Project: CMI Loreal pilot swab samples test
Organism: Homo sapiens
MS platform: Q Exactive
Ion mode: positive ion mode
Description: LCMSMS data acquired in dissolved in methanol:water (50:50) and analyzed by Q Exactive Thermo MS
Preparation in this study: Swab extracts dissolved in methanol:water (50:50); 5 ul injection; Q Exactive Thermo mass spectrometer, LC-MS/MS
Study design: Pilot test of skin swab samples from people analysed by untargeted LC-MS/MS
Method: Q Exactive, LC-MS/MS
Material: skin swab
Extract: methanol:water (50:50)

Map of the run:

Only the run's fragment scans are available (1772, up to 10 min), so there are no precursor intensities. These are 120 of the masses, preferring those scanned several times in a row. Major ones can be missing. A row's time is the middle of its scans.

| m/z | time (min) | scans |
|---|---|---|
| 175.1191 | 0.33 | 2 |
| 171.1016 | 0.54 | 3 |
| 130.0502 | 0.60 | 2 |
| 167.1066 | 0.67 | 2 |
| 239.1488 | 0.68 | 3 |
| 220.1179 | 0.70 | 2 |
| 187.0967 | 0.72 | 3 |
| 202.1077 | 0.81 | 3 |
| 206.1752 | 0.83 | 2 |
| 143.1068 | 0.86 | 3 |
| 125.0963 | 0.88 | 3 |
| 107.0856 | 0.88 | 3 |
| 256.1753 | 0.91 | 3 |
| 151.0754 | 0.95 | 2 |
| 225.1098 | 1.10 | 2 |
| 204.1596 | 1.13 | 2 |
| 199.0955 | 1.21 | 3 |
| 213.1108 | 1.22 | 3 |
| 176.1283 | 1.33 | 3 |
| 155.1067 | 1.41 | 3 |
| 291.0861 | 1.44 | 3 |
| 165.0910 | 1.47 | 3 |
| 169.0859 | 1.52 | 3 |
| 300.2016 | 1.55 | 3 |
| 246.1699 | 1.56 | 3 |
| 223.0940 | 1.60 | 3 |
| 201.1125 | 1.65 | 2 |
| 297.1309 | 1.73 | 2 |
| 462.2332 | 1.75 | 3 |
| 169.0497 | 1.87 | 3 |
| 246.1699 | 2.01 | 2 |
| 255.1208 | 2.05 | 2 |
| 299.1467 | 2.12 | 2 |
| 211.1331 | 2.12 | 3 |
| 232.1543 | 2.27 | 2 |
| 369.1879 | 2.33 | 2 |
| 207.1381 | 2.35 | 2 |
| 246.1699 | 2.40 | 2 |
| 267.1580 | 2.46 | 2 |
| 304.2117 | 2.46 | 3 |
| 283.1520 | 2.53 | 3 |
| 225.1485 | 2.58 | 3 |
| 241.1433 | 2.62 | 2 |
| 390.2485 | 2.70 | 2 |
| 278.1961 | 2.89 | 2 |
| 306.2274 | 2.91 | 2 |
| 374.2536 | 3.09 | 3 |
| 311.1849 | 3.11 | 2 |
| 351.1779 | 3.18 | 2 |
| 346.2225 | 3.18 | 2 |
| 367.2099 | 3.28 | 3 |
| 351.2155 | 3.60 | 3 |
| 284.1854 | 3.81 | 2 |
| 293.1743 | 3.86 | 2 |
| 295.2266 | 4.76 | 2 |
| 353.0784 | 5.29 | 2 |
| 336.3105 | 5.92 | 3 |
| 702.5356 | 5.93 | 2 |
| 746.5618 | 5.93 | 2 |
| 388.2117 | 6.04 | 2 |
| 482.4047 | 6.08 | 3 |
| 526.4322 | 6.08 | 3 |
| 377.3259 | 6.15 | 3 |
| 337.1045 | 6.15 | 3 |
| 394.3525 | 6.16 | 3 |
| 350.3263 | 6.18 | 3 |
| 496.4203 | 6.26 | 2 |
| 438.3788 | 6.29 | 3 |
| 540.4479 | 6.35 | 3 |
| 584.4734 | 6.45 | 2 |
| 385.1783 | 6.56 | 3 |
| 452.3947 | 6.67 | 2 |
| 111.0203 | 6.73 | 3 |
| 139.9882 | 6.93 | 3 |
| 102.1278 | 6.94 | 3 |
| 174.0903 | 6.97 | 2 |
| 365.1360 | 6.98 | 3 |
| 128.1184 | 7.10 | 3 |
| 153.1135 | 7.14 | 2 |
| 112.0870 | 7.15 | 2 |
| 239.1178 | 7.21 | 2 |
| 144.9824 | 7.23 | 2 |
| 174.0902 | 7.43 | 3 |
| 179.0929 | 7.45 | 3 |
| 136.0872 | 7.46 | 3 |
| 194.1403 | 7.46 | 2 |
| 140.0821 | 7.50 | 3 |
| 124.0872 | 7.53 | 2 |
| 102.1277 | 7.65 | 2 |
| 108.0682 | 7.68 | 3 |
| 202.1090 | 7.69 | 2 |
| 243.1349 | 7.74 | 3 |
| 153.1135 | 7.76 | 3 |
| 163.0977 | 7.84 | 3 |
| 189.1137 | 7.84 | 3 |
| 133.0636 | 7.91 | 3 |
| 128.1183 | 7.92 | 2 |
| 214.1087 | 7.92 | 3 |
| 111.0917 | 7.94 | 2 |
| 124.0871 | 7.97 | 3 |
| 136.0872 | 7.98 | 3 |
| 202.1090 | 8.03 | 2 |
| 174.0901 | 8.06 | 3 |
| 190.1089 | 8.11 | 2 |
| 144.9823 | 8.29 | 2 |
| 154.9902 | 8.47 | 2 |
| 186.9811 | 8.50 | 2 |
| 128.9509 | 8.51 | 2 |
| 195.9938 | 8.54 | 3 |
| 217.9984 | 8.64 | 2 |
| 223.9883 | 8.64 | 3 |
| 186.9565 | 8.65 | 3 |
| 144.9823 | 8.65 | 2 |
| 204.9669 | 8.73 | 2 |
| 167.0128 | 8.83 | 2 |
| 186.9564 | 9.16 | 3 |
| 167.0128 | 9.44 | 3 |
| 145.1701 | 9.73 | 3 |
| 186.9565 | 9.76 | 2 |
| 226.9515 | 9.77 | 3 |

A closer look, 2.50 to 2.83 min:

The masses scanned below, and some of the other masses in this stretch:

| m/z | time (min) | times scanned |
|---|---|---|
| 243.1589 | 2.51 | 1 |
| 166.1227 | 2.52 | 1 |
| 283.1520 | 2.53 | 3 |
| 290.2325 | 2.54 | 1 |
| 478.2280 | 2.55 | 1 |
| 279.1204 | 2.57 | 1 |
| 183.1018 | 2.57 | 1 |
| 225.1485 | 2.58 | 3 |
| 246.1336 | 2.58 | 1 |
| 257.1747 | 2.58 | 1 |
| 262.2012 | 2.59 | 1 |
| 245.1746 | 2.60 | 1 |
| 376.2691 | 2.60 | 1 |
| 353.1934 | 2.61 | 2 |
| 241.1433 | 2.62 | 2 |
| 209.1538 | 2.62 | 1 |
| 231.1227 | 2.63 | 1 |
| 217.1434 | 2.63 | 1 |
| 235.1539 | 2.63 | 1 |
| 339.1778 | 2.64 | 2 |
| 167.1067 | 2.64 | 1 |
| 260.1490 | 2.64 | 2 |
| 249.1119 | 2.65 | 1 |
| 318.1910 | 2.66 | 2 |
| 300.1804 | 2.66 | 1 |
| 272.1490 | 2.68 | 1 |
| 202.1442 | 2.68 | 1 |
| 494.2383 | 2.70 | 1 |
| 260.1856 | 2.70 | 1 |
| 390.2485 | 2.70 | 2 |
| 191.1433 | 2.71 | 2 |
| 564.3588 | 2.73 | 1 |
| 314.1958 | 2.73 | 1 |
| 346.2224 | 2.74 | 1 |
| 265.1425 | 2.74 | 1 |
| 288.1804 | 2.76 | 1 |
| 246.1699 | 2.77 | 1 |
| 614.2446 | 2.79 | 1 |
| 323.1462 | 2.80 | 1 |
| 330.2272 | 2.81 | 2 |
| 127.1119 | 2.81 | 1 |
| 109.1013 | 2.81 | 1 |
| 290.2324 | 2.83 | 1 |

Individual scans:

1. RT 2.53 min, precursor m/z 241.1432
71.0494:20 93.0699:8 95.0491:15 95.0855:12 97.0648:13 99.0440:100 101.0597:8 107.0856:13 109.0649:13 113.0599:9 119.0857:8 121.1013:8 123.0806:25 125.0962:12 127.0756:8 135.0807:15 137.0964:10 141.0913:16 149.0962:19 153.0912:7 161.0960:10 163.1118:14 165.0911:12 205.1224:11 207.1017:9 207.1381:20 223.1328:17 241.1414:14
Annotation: Ion C13H21O4+, likely [M+H]+ of C13H20O4; structure open.
Peaks: 241.1414 C13H21O4+ (precursor); 223.1328 C13H19O3+ loss of H2O; 207.1017 C12H15O3+; 205.1224 C13H17O2+ loss of 2 H2O; 165.0911 C10H13O2+ loss of C3H8O2; 163.1118 C11H15O+ loss of C2H6O3; 161.0960 C11H13O+; 153.0912 C9H13O2+ loss of C4H8O2; 149.0962 C10H13O+ loss of C3H8O3; 141.0913 C8H13O2+ loss of C5H8O2; 137.0964 C9H13O+ loss of C4H8O3; 135.0807 C9H11O+ loss of C4H10O3; 127.0756 C7H11O2+ loss of C6H10O2; 125.0962 C8H13O+ loss of C5H8O3; 123.0806 C8H11O+ loss of C5H10O3; 121.1013 C9H13+ loss of C4H8O4; 119.0857 C9H11+ loss of C4H10O4; 113.0599 C6H9O2+ loss of C7H12O2; 109.0649 C7H9O+ loss of C6H12O3; 107.0856 C8H11+ loss of C5H10O4; 101.0597 C5H9O2+ loss of C8H12O2; 99.0440 C5H7O2+ loss of C8H14O2; 97.0648 C6H9O+ loss of C7H12O3; 95.0855 C7H11+ loss of C6H10O4; 95.0491 C6H7O+ loss of C7H14O3; 93.0699 C7H9+ loss of C6H12O4; 71.0494 C4H7O+ loss of C9H14O3

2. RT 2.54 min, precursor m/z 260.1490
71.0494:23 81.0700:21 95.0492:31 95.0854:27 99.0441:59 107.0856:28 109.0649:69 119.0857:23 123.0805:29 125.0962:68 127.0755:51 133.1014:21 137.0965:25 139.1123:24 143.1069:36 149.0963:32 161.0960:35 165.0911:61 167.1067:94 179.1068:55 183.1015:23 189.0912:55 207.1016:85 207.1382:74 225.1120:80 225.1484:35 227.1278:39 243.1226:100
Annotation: Composition C12H22NO5+; not identified further.
Peaks: 243.1226 C12H19O5+ loss of NH3; 225.1120 C12H17O4+ loss of H2O + NH3; 207.1016 C12H15O3+ loss of 2 H2O + NH3; 189.0912 C12H13O2+; 183.1015 C10H15O3+ loss of C2H7NO2; 179.1068 C11H15O2+; 167.1067 C10H15O2+ loss of C2H7NO3; 165.0911 C10H13O2+; 161.0960 C11H13O+; 149.0963 C10H13O+; 143.1069 C8H15O2+ loss of C4H7NO3; 139.1123 C9H15O+ loss of C3H7NO4; 137.0965 C9H13O+ loss of C3H9NO4; 133.1014 C10H13+; 127.0755 C7H11O2+ loss of C5H11NO3; 125.0962 C8H13O+ loss of C4H9NO4; 123.0805 C8H11O+ loss of C4H11NO4; 119.0857 C9H11+; 109.0649 C7H9O+ loss of C5H13NO4; 107.0856 C8H11+ loss of C4H11NO5; 99.0441 C5H7O2+ loss of C7H15NO3; 95.0854 C7H11+ loss of C5H11NO5; 95.0492 C6H7O+ loss of C6H15NO4; 81.0700 C6H9+ loss of C6H13NO5; 71.0494 C4H7O+ loss of C8H15NO4

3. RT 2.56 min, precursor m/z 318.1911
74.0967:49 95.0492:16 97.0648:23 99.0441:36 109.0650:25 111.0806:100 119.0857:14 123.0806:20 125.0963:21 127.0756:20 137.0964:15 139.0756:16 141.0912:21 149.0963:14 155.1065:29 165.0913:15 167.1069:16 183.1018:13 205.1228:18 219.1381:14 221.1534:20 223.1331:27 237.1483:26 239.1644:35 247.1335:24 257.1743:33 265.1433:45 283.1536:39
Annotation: Composition C15H28NO6+; not identified further.
Peaks: 283.1536 C15H23O5+ loss of H2O + NH3; 265.1433 C15H21O4+ loss of 2 H2O + NH3; 257.1743 C14H25O4+ loss of CH3NO2; 247.1335 C15H19O3+; 239.1644 C14H23O3+ loss of CH5NO3; 237.1483 C14H21O3+; 223.1331 C13H19O3+; 221.1534 C14H21O2+; 219.1381 C14H19O2+; 205.1228 C13H17O2+; 183.1018 C10H15O3+ loss of C5H13NO3; 167.1069 C10H15O2+ loss of C5H13NO4; 165.0913 C10H13O2+; 155.1065 C9H15O2+ loss of C6H13NO4; 149.0963 C10H13O+; 141.0912 C8H13O2+ loss of C7H15NO4; 139.0756 C8H11O2+ loss of C7H17NO4; 137.0964 C9H13O+ loss of C6H15NO5; 127.0756 C7H11O2+ loss of C8H17NO4; 125.0963 C8H13O+ loss of C7H15NO5; 123.0806 C8H11O+ loss of C7H17NO5; 119.0857 C9H11+; 111.0806 C7H11O+; 109.0650 C7H9O+; 99.0441 C5H7O2+; 97.0648 C6H9O+; 95.0492 C6H7O+

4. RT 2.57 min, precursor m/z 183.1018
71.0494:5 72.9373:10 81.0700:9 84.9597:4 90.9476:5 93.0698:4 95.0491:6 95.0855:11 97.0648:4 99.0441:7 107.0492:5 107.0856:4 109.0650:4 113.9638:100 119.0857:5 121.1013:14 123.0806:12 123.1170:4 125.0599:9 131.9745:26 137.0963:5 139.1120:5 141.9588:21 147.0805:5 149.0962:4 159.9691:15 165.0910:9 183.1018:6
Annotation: Best ion formula, uncertain: C10H15O3+. Possibly formed in the source. Much of the strong signal is not assigned to this ion.

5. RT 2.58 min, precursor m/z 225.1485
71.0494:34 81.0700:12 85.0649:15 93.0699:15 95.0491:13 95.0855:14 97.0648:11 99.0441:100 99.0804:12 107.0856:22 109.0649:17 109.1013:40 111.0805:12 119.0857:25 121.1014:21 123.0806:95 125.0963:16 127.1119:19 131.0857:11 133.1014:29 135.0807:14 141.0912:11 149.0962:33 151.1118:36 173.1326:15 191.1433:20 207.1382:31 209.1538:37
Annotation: Composition C13H21O3+; not identified further.
Peaks: 207.1382 C13H19O2+ loss of H2O; 151.1118 C10H15O+ loss of C3H6O2; 149.0962 C10H13O+ loss of C3H8O2; 141.0912 C8H13O2+ loss of C5H8O; 135.0807 C9H11O+ loss of C4H10O2; 133.1014 C10H13+ loss of C3H8O3; 131.0857 C10H11+; 127.1119 C8H15O+ loss of C5H6O2; 125.0963 C8H13O+ loss of C5H8O2; 123.0806 C8H11O+ loss of C5H10O2; 121.1014 C9H13+ loss of C4H8O3; 119.0857 C9H11+ loss of C4H10O3; 111.0805 C7H11O+ loss of C6H10O2; 109.1013 C8H13+ loss of C5H8O3; 109.0649 C7H9O+ loss of C6H12O2; 107.0856 C8H11+ loss of C5H10O3; 99.0804 C6H11O+ loss of C7H10O2; 99.0441 C5H7O2+ loss of C8H14O; 97.0648 C6H9O+ loss of C7H12O2; 95.0855 C7H11+ loss of C6H10O3; 95.0491 C6H7O+ loss of C7H14O2; 93.0699 C7H9+ loss of C6H12O3; 85.0649 C5H9O+ loss of C8H12O2; 81.0700 C6H9+ loss of C7H12O3; 71.0494 C4H7O+ loss of C9H14O2

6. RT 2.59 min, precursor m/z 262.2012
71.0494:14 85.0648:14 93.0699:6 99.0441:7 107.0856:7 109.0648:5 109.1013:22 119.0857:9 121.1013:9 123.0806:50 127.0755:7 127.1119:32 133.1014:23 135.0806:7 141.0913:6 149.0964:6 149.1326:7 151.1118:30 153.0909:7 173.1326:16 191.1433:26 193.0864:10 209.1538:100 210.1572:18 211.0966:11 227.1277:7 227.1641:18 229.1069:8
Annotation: Ion C13H28NO4+, likely [M+NH4]+ of C13H24O4; structure open.
Peaks: 227.1641 C13H23O3+ loss of H2O + NH3; 209.1538 C13H21O2+ loss of 2 H2O + NH3; 191.1433 C13H19O+; 173.1326 C13H17+; 151.1118 C10H15O+; 149.1326 C11H17+; 149.0964 C10H13O+; 141.0913 C8H13O2+; 135.0806 C9H11O+; 133.1014 C10H13+; 127.1119 C8H15O+ loss of C5H13NO3; 127.0755 C7H11O2+; 123.0806 C8H11O+; 121.1013 C9H13+; 119.0857 C9H11+; 109.1013 C8H13+; 109.0648 C7H9O+; 107.0856 C8H11+; 99.0441 C5H7O2+; 93.0699 C7H9+; 85.0648 C5H9O+ loss of C8H19NO3; 71.0494 C4H7O+ loss of C9H21NO3
Chance of each structure for C13H24O4 [M+NH4]+: CC(=O)CCC(O)C1(C)CCC(C(C)(C)O)O1, p=0.11; none of these, p=0.89

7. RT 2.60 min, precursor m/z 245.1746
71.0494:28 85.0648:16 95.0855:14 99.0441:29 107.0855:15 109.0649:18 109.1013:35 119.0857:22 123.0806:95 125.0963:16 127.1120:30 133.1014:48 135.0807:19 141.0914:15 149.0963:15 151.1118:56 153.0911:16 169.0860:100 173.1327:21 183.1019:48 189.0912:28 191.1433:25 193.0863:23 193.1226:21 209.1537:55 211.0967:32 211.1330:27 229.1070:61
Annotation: Comes out with scan 6, and the two masses fit one molecule, C13H24O4, as [M+NH4]+ there and [M+H]+ here. The ion is then C13H25O4+.
Peaks: 211.1330 C12H19O3+; 209.1537 C13H21O2+ loss of 2 H2O; 193.1226 C12H17O2+; 191.1433 C13H19O+ loss of 3 H2O; 183.1019 C10H15O3+; 173.1327 C13H17+; 151.1118 C10H15O+; 149.0963 C10H13O+; 141.0914 C8H13O2+ loss of C5H12O2; 133.1014 C10H13+; 127.1120 C8H15O+ loss of C5H10O3; 125.0963 C8H13O+ loss of C5H12O3; 123.0806 C8H11O+; 119.0857 C9H11+; 109.1013 C8H13+ loss of C5H12O4; 109.0649 C7H9O+; 107.0855 C8H11+; 99.0441 C5H7O2+ loss of C8H18O2; 95.0855 C7H11+ loss of C6H14O4; 85.0648 C5H9O+ loss of C8H16O3; 71.0494 C4H7O+ loss of C9H18O3

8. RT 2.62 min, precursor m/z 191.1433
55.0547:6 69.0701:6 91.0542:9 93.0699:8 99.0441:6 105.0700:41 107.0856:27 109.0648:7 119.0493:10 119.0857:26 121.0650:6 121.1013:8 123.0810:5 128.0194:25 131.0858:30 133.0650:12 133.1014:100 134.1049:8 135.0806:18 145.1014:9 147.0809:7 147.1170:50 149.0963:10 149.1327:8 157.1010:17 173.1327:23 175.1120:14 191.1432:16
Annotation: Composition C13H19O+; not identified further.
Peaks: 191.1432 C13H19O+ (precursor); 175.1120 C12H15O+ loss of CH4; 173.1327 C13H17+ loss of H2O; 157.1010 C12H13+; 149.1327 C11H17+ loss of C2H2O; 149.0963 C10H13O+ loss of C3H6; 147.1170 C11H15+ loss of C2H4O; 147.0809 C10H11O+ loss of C3H8; 145.1014 C11H13+ loss of C2H6O; 135.0806 C9H11O+ loss of C4H8; 133.1014 C10H13+ loss of C3H6O; 133.0650 C9H9O+ loss of C4H10; 131.0858 C10H11+ loss of C3H8O; 123.0810 C8H11O+ loss of C5H8; 121.1013 C9H13+ loss of C4H6O; 121.0650 C8H9O+ loss of C5H10; 119.0857 C9H11+ loss of C4H8O; 119.0493 C8H7O+ loss of C5H12; 109.0648 C7H9O+ loss of C6H10; 107.0856 C8H11+ loss of C5H8O; 105.0700 C8H9+ loss of C5H10O; 93.0699 C7H9+ loss of C6H10O; 91.0542 C7H7+ loss of C6H12O; 69.0701 C5H9+ loss of C8H10O; 55.0547 C4H7+ loss of C9H12O

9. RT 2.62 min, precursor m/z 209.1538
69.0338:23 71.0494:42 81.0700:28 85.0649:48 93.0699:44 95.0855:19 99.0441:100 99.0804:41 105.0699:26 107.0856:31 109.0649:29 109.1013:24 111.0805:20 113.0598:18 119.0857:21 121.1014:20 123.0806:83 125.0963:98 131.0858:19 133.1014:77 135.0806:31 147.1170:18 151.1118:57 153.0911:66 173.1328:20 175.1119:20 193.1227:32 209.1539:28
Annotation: Composition C13H21O2+; not identified further.
Peaks: 209.1539 C13H21O2+ (precursor); 193.1227 C12H17O2+ loss of CH4; 175.1119 C12H15O+; 173.1328 C13H17+ loss of 2 H2O; 153.0911 C9H13O2+ loss of C4H8; 151.1118 C10H15O+ loss of C3H6O; 147.1170 C11H15+ loss of C2H6O2; 135.0806 C9H11O+ loss of C4H10O; 133.1014 C10H13+ loss of C3H8O2; 131.0858 C10H11+; 125.0963 C8H13O+ loss of C5H8O; 123.0806 C8H11O+ loss of C5H10O; 121.1014 C9H13+ loss of C4H8O2; 119.0857 C9H11+ loss of C4H10O2; 113.0598 C6H9O2+ loss of C7H12; 111.0805 C7H11O+ loss of C6H10O; 109.1013 C8H13+ loss of C5H8O2; 109.0649 C7H9O+ loss of C6H12O; 107.0856 C8H11+ loss of C5H10O2; 105.0699 C8H9+ loss of C5H12O2; 99.0804 C6H11O+ loss of C7H10O; 99.0441 C5H7O2+ loss of C8H14; 95.0855 C7H11+ loss of C6H10O2; 93.0699 C7H9+ loss of C6H12O2; 85.0649 C5H9O+ loss of C8H12O; 81.0700 C6H9+ loss of C7H12O2; 71.0494 C4H7O+ loss of C9H14O; 69.0338 C4H5O+ loss of C9H16O

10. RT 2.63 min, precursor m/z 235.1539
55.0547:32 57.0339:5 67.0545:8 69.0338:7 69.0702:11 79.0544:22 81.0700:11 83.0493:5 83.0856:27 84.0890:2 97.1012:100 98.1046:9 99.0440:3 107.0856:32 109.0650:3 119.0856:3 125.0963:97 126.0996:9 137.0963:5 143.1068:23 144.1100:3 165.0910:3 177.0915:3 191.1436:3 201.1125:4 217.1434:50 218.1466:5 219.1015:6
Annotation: Tentatively the lipid MG 8:0;O (C11H22O5, [M+H]+).
Peaks: 217.1434 C11H21O4+ loss of H2O; 201.1125 C10H17O4+; 143.1068 C8H15O2+ loss of C3H8O3; 137.0963 C9H13O+; 125.0963 C8H13O+; 107.0856 C8H11+; 97.1012 C7H13+ loss of C4H10O5; 83.0856 C6H11+ loss of C5H12O5; 83.0493 C5H7O+; 81.0700 C6H9+; 79.0544 C6H7+; 69.0702 C5H9+ loss of C6H14O5; 69.0338 C4H5O+; 67.0545 C5H7+; 57.0339 C3H5O+ loss of C8H18O4; 55.0547 C4H7+ loss of C7H16O5

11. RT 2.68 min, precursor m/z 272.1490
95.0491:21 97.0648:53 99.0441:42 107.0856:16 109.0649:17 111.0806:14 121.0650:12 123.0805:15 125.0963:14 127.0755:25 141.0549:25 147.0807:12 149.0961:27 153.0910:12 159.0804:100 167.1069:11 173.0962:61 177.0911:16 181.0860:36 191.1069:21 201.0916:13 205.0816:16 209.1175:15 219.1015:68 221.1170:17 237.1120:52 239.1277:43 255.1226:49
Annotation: Ion C13H22NO5+, likely [M+NH4]+ of C13H18O5; structure open.
Peaks: 255.1226 C13H19O5+ loss of NH3; 237.1120 C13H17O4+ loss of H2O + NH3; 219.1015 C13H15O3+ loss of 2 H2O + NH3; 209.1175 C12H17O3+ loss of CH5NO2; 201.0916 C13H13O2+; 191.1069 C12H15O2+; 181.0860 C10H13O3+ loss of C3H9NO2; 177.0911 C11H13O2+; 173.0962 C12H13O+; 167.1069 C10H15O2+ loss of C3H7NO3; 159.0804 C11H11O+; 153.0910 C9H13O2+ loss of C4H9NO3; 149.0961 C10H13O+ loss of C3H9NO4; 147.0807 C10H11O+; 141.0549 C7H9O3+ loss of C6H13NO2; 127.0755 C7H11O2+ loss of C6H11NO3; 125.0963 C8H13O+ loss of C5H9NO4; 123.0805 C8H11O+ loss of C5H11NO4; 121.0650 C8H9O+ loss of C5H13NO4; 111.0806 C7H11O+ loss of C6H11NO4; 109.0649 C7H9O+ loss of C6H13NO4; 107.0856 C8H11+ loss of C5H11NO5; 99.0441 C5H7O2+ loss of C8H15NO3; 97.0648 C6H9O+ loss of C7H13NO4; 95.0491 C6H7O+ loss of C7H15NO4

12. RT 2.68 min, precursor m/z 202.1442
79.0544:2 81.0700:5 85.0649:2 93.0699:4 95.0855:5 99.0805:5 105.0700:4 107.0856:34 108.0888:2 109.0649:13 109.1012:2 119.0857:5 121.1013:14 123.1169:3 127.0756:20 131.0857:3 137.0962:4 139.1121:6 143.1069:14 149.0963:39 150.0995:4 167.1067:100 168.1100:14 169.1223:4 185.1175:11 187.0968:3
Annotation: Ion C10H20NO3+, likely [M+NH4]+ of C10H16O3; structure open.
Peaks: 185.1175 C10H17O3+ loss of NH3; 167.1067 C10H15O2+ loss of H2O + NH3; 149.0963 C10H13O+ loss of 2 H2O + NH3; 143.1069 C8H15O2+ loss of C2H5NO; 139.1121 C9H15O+ loss of CH5NO2; 137.0962 C9H13O+; 127.0756 C7H11O2+ loss of C3H9NO; 121.1013 C9H13+; 119.0857 C9H11+; 109.0649 C7H9O+; 107.0856 C8H11+; 99.0805 C6H11O+ loss of C4H9NO2; 95.0855 C7H11+ loss of C3H9NO3; 81.0700 C6H9+ loss of C4H11NO3

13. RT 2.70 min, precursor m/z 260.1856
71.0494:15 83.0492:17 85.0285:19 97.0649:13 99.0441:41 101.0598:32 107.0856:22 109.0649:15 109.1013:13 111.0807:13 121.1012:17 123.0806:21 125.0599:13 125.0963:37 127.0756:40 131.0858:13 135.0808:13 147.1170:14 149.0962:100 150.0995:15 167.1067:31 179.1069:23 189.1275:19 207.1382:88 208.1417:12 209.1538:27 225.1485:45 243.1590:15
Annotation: Composition C13H26NO4+; not identified further.
Peaks: 243.1590 C13H23O4+ loss of NH3; 225.1485 C13H21O3+ loss of H2O + NH3; 207.1382 C13H19O2+ loss of 2 H2O + NH3; 189.1275 C13H17O+; 179.1069 C11H15O2+; 167.1067 C10H15O2+; 149.0962 C10H13O+; 147.1170 C11H15+; 135.0808 C9H11O+; 131.0858 C10H11+; 127.0756 C7H11O2+ loss of C6H15NO2; 125.0963 C8H13O+ loss of C5H13NO3; 125.0599 C7H9O2+; 123.0806 C8H11O+; 121.1012 C9H13+; 111.0807 C7H11O+ loss of C6H15NO3; 109.1013 C8H13+ loss of C5H13NO4; 109.0649 C7H9O+; 107.0856 C8H11+; 101.0598 C5H9O2+ loss of C8H17NO2; 99.0441 C5H7O2+ loss of C8H19NO2; 97.0649 C6H9O+ loss of C7H17NO3; 85.0285 C4H5O2+ loss of C9H21NO2; 83.0492 C5H7O+ loss of C8H19NO3; 71.0494 C4H7O+ loss of C9H19NO3

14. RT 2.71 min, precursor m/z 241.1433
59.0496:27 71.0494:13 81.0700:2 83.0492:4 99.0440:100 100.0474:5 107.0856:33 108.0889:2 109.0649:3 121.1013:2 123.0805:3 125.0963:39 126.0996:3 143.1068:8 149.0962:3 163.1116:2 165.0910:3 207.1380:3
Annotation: Composition C13H21O4+; not identified further.
Peaks: 143.1068 C8H15O2+ loss of C5H6O2; 125.0963 C8H13O+ loss of C5H8O3; 107.0856 C8H11+ loss of C5H10O4; 99.0440 C5H7O2+ loss of C8H14O2; 83.0492 C5H7O+ loss of C8H14O3; 71.0494 C4H7O+ loss of C9H14O3; 59.0496 C3H7O+ loss of C10H14O3

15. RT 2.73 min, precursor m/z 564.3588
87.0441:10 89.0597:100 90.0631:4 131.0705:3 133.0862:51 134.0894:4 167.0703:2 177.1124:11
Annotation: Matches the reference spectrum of dodecaethylene glycol. Formula C24H50O13, ion [M+NH4]+, structure OCCOCCOCCOCCOCCOCCOCCOCCOCCOCCOCCOCCO. Belongs to Organic oxygen compounds / Organooxygen compounds.
Peaks: 177.1124 C8H17O4+; 133.0862 C6H13O3+; 131.0705 C6H11O3+; 89.0597 C4H9O2+; 87.0441 C4H7O2+

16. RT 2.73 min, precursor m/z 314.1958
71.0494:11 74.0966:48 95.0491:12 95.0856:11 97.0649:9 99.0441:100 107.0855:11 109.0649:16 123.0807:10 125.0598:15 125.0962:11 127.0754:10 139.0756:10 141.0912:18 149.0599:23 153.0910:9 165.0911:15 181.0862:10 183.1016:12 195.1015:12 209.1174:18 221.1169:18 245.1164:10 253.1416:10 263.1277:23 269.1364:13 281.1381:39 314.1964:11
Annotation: Best ion formula, uncertain: C16H28NO5+.
Peaks: 314.1964 C16H28NO5+ (precursor); 221.1169 C13H17O3+; 209.1174 C12H17O3+ loss of C4H11NO2; 195.1015 C11H15O3+ loss of C5H13NO2; 183.1016 C10H15O3+ loss of C6H13NO2; 181.0862 C10H13O3+ loss of C6H15NO2; 165.0911 C10H13O2+ loss of C6H15NO3; 153.0910 C9H13O2+ loss of C7H15NO3; 149.0599 C9H9O2+; 141.0912 C8H13O2+ loss of C8H15NO3; 139.0756 C8H11O2+ loss of C8H17NO3; 127.0754 C7H11O2+ loss of C9H17NO3; 125.0962 C8H13O+ loss of C8H15NO4; 125.0598 C7H9O2+ loss of C9H19NO3; 123.0807 C8H11O+ loss of C8H17NO4; 109.0649 C7H9O+; 107.0855 C8H11+; 99.0441 C5H7O2+; 97.0649 C6H9O+; 95.0856 C7H11+; 95.0491 C6H7O+; 71.0494 C4H7O+

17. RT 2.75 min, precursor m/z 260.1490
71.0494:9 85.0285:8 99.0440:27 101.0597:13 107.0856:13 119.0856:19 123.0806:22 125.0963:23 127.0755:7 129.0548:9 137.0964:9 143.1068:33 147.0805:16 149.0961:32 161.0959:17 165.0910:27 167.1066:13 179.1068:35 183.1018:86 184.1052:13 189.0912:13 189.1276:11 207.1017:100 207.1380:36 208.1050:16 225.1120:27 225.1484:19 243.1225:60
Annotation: Composition C12H22NO5+; not identified further.
Peaks: 243.1225 C12H19O5+ loss of NH3; 225.1120 C12H17O4+ loss of H2O + NH3; 207.1017 C12H15O3+ loss of 2 H2O + NH3; 189.0912 C12H13O2+; 183.1018 C10H15O3+ loss of C2H7NO2; 179.1068 C11H15O2+; 167.1066 C10H15O2+ loss of C2H7NO3; 165.0910 C10H13O2+; 161.0959 C11H13O+; 149.0961 C10H13O+; 147.0805 C10H11O+; 143.1068 C8H15O2+ loss of C4H7NO3; 137.0964 C9H13O+ loss of C3H9NO4; 129.0548 C6H9O3+ loss of C6H13NO2; 127.0755 C7H11O2+ loss of C5H11NO3; 125.0963 C8H13O+ loss of C4H9NO4; 123.0806 C8H11O+ loss of C4H11NO4; 119.0856 C9H11+; 107.0856 C8H11+ loss of C4H11NO5; 101.0597 C5H9O2+ loss of C7H13NO3; 99.0440 C5H7O2+ loss of C7H15NO3; 85.0285 C4H5O2+ loss of C8H17NO3; 71.0494 C4H7O+ loss of C8H15NO4

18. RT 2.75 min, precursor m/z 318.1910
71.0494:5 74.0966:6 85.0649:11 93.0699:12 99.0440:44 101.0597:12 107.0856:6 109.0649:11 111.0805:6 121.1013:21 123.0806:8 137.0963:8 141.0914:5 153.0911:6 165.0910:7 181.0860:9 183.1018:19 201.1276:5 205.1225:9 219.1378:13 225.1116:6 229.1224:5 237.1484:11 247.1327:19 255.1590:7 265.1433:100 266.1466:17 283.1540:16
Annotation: Ion C15H28NO6+, likely [M+NH4]+ of C15H24O6; structure open.
Peaks: 283.1540 C15H23O5+ loss of H2O + NH3; 265.1433 C15H21O4+ loss of 2 H2O + NH3; 255.1590 C14H23O4+ loss of CH5NO2; 247.1327 C15H19O3+; 237.1484 C14H21O3+; 229.1224 C15H17O2+; 225.1116 C12H17O4+; 219.1378 C14H19O2+; 205.1225 C13H17O2+; 201.1276 C14H17O+; 183.1018 C10H15O3+ loss of C5H13NO3; 165.0910 C10H13O2+; 153.0911 C9H13O2+ loss of C6H15NO4; 141.0914 C8H13O2+ loss of C7H15NO4; 137.0963 C9H13O+ loss of C6H15NO5; 123.0806 C8H11O+ loss of C7H17NO5; 121.1013 C9H13+ loss of C6H15NO6; 111.0805 C7H11O+; 109.0649 C7H9O+; 107.0856 C8H11+; 101.0597 C5H9O2+; 99.0440 C5H7O2+; 93.0699 C7H9+; 85.0649 C5H9O+; 71.0494 C4H7O+

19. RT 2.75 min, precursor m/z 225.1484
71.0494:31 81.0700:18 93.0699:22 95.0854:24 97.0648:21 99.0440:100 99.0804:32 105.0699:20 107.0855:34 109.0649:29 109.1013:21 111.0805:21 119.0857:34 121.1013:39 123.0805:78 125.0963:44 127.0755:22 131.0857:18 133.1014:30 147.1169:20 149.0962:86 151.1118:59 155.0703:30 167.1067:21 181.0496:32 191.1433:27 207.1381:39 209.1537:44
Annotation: Composition C13H21O3+; not identified further.
Peaks: 207.1381 C13H19O2+ loss of H2O; 167.1067 C10H15O2+ loss of C3H6O; 155.0703 C8H11O3+ loss of C5H10; 151.1118 C10H15O+ loss of C3H6O2; 149.0962 C10H13O+ loss of C3H8O2; 147.1169 C11H15+ loss of C2H6O3; 133.1014 C10H13+ loss of C3H8O3; 131.0857 C10H11+; 127.0755 C7H11O2+ loss of C6H10O; 125.0963 C8H13O+ loss of C5H8O2; 123.0805 C8H11O+ loss of C5H10O2; 121.1013 C9H13+ loss of C4H8O3; 119.0857 C9H11+ loss of C4H10O3; 111.0805 C7H11O+ loss of C6H10O2; 109.1013 C8H13+ loss of C5H8O3; 109.0649 C7H9O+ loss of C6H12O2; 107.0855 C8H11+ loss of C5H10O3; 105.0699 C8H9+ loss of C5H12O3; 99.0804 C6H11O+ loss of C7H10O2; 99.0440 C5H7O2+ loss of C8H14O; 97.0648 C6H9O+ loss of C7H12O2; 95.0854 C7H11+ loss of C6H10O3; 93.0699 C7H9+ loss of C6H12O3; 81.0700 C6H9+ loss of C7H12O3; 71.0494 C4H7O+ loss of C9H14O2

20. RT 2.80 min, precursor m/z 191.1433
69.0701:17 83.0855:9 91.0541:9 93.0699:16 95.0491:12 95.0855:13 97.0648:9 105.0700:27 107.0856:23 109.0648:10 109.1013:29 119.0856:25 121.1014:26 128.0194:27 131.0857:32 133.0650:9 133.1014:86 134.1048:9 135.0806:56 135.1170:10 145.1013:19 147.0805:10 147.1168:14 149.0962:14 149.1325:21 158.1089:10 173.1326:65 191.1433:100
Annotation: Composition C13H19O+; not identified further.
Peaks: 191.1433 C13H19O+ (precursor); 173.1326 C13H17+ loss of H2O; 158.1089 C12H14+•; 149.1325 C11H17+ loss of C2H2O; 149.0962 C10H13O+ loss of C3H6; 147.1168 C11H15+ loss of C2H4O; 147.0805 C10H11O+ loss of C3H8; 145.1013 C11H13+ loss of C2H6O; 135.1170 C10H15+ loss of C3H4O; 135.0806 C9H11O+ loss of C4H8; 133.1014 C10H13+ loss of C3H6O; 133.0650 C9H9O+ loss of C4H10; 131.0857 C10H11+ loss of C3H8O; 121.1014 C9H13+ loss of C4H6O; 119.0856 C9H11+ loss of C4H8O; 109.1013 C8H13+ loss of C5H6O; 109.0648 C7H9O+ loss of C6H10; 107.0856 C8H11+ loss of C5H8O; 105.0700 C8H9+ loss of C5H10O; 97.0648 C6H9O+ loss of C7H10; 95.0855 C7H11+ loss of C6H8O; 95.0491 C6H7O+ loss of C7H12; 93.0699 C7H9+ loss of C6H10O; 91.0541 C7H7+ loss of C6H12O; 83.0855 C6H11+ loss of C7H8O; 69.0701 C5H9+ loss of C8H10O

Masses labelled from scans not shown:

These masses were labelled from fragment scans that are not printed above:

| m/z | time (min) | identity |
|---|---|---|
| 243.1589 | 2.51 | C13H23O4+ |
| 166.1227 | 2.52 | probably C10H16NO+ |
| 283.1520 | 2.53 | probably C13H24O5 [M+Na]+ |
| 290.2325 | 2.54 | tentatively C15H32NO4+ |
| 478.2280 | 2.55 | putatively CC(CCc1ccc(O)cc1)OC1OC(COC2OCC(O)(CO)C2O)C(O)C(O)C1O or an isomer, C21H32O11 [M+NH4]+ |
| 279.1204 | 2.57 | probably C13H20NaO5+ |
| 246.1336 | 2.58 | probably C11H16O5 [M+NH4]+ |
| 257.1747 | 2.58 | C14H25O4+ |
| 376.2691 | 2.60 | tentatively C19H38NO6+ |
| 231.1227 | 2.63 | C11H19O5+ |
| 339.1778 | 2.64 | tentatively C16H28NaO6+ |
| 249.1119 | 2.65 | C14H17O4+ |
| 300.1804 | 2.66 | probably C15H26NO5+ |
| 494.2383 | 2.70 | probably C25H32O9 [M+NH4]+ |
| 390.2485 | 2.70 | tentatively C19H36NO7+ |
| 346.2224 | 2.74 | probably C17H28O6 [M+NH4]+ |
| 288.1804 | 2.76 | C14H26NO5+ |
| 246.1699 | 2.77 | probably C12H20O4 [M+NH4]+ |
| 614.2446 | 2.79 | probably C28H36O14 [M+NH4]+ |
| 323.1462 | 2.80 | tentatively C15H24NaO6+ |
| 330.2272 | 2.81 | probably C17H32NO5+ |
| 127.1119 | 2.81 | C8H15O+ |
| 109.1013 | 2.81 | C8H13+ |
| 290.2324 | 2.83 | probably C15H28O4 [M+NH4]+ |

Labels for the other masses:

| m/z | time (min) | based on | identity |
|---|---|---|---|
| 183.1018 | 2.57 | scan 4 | tentatively C10H15O3+ (the spectrum may be mixed) |
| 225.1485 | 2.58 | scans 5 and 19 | C13H21O3+ |
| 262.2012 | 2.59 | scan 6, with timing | probably [M+NH4]+ of the molecule that gives 245.1746 (C13H24O4) |
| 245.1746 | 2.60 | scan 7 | probably C13H24O4 [M+H]+ |
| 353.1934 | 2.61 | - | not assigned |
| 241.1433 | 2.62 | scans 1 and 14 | probably C13H20O4 [M+H]+ |
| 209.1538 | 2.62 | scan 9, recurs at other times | C13H21O2+ (perhaps background, or a peak's tail) |
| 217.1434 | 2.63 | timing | probably [M+H-H2O]+ of the molecule that gives 235.1539 (tentatively MG 8:0;O) |
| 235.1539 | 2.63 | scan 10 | tentatively MG 8:0;O, C11H22O5 [M+H]+ |
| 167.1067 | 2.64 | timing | probably [M+H-H2O]+ of the molecule that gives 202.1442 (C10H16O3) |
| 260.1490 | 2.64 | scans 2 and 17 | C12H22NO5+ |
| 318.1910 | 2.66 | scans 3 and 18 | probably C15H24O6 [M+NH4]+ |
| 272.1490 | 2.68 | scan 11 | probably C13H18O5 [M+NH4]+ |
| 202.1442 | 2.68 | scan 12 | probably C10H16O3 [M+NH4]+ |
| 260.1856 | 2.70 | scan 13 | C13H26NO4+ |
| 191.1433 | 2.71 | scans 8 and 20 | C13H19O+ |
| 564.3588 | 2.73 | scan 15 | putatively dodecaethylene glycol, C24H50O13 [M+NH4]+, usually a lab contaminant |
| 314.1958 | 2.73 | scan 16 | tentatively C16H28NO5+ |
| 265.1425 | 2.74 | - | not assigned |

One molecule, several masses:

- At 2.60 min, 2 masses probably come from one molecule, C13H24O4: 245.1746 [M+H]+ and 262.2012 [M+NH4]+.
- At 2.63 min, 2 masses probably come from one molecule, tentatively MG 8:0;O (C11H22O5): 235.1539 [M+H]+ and 217.1434 [M+H-H2O]+.
- At 2.68 min, 2 masses probably come from one molecule, C10H16O3: 202.1442 [M+NH4]+ and 167.1067 [M+H-H2O]+.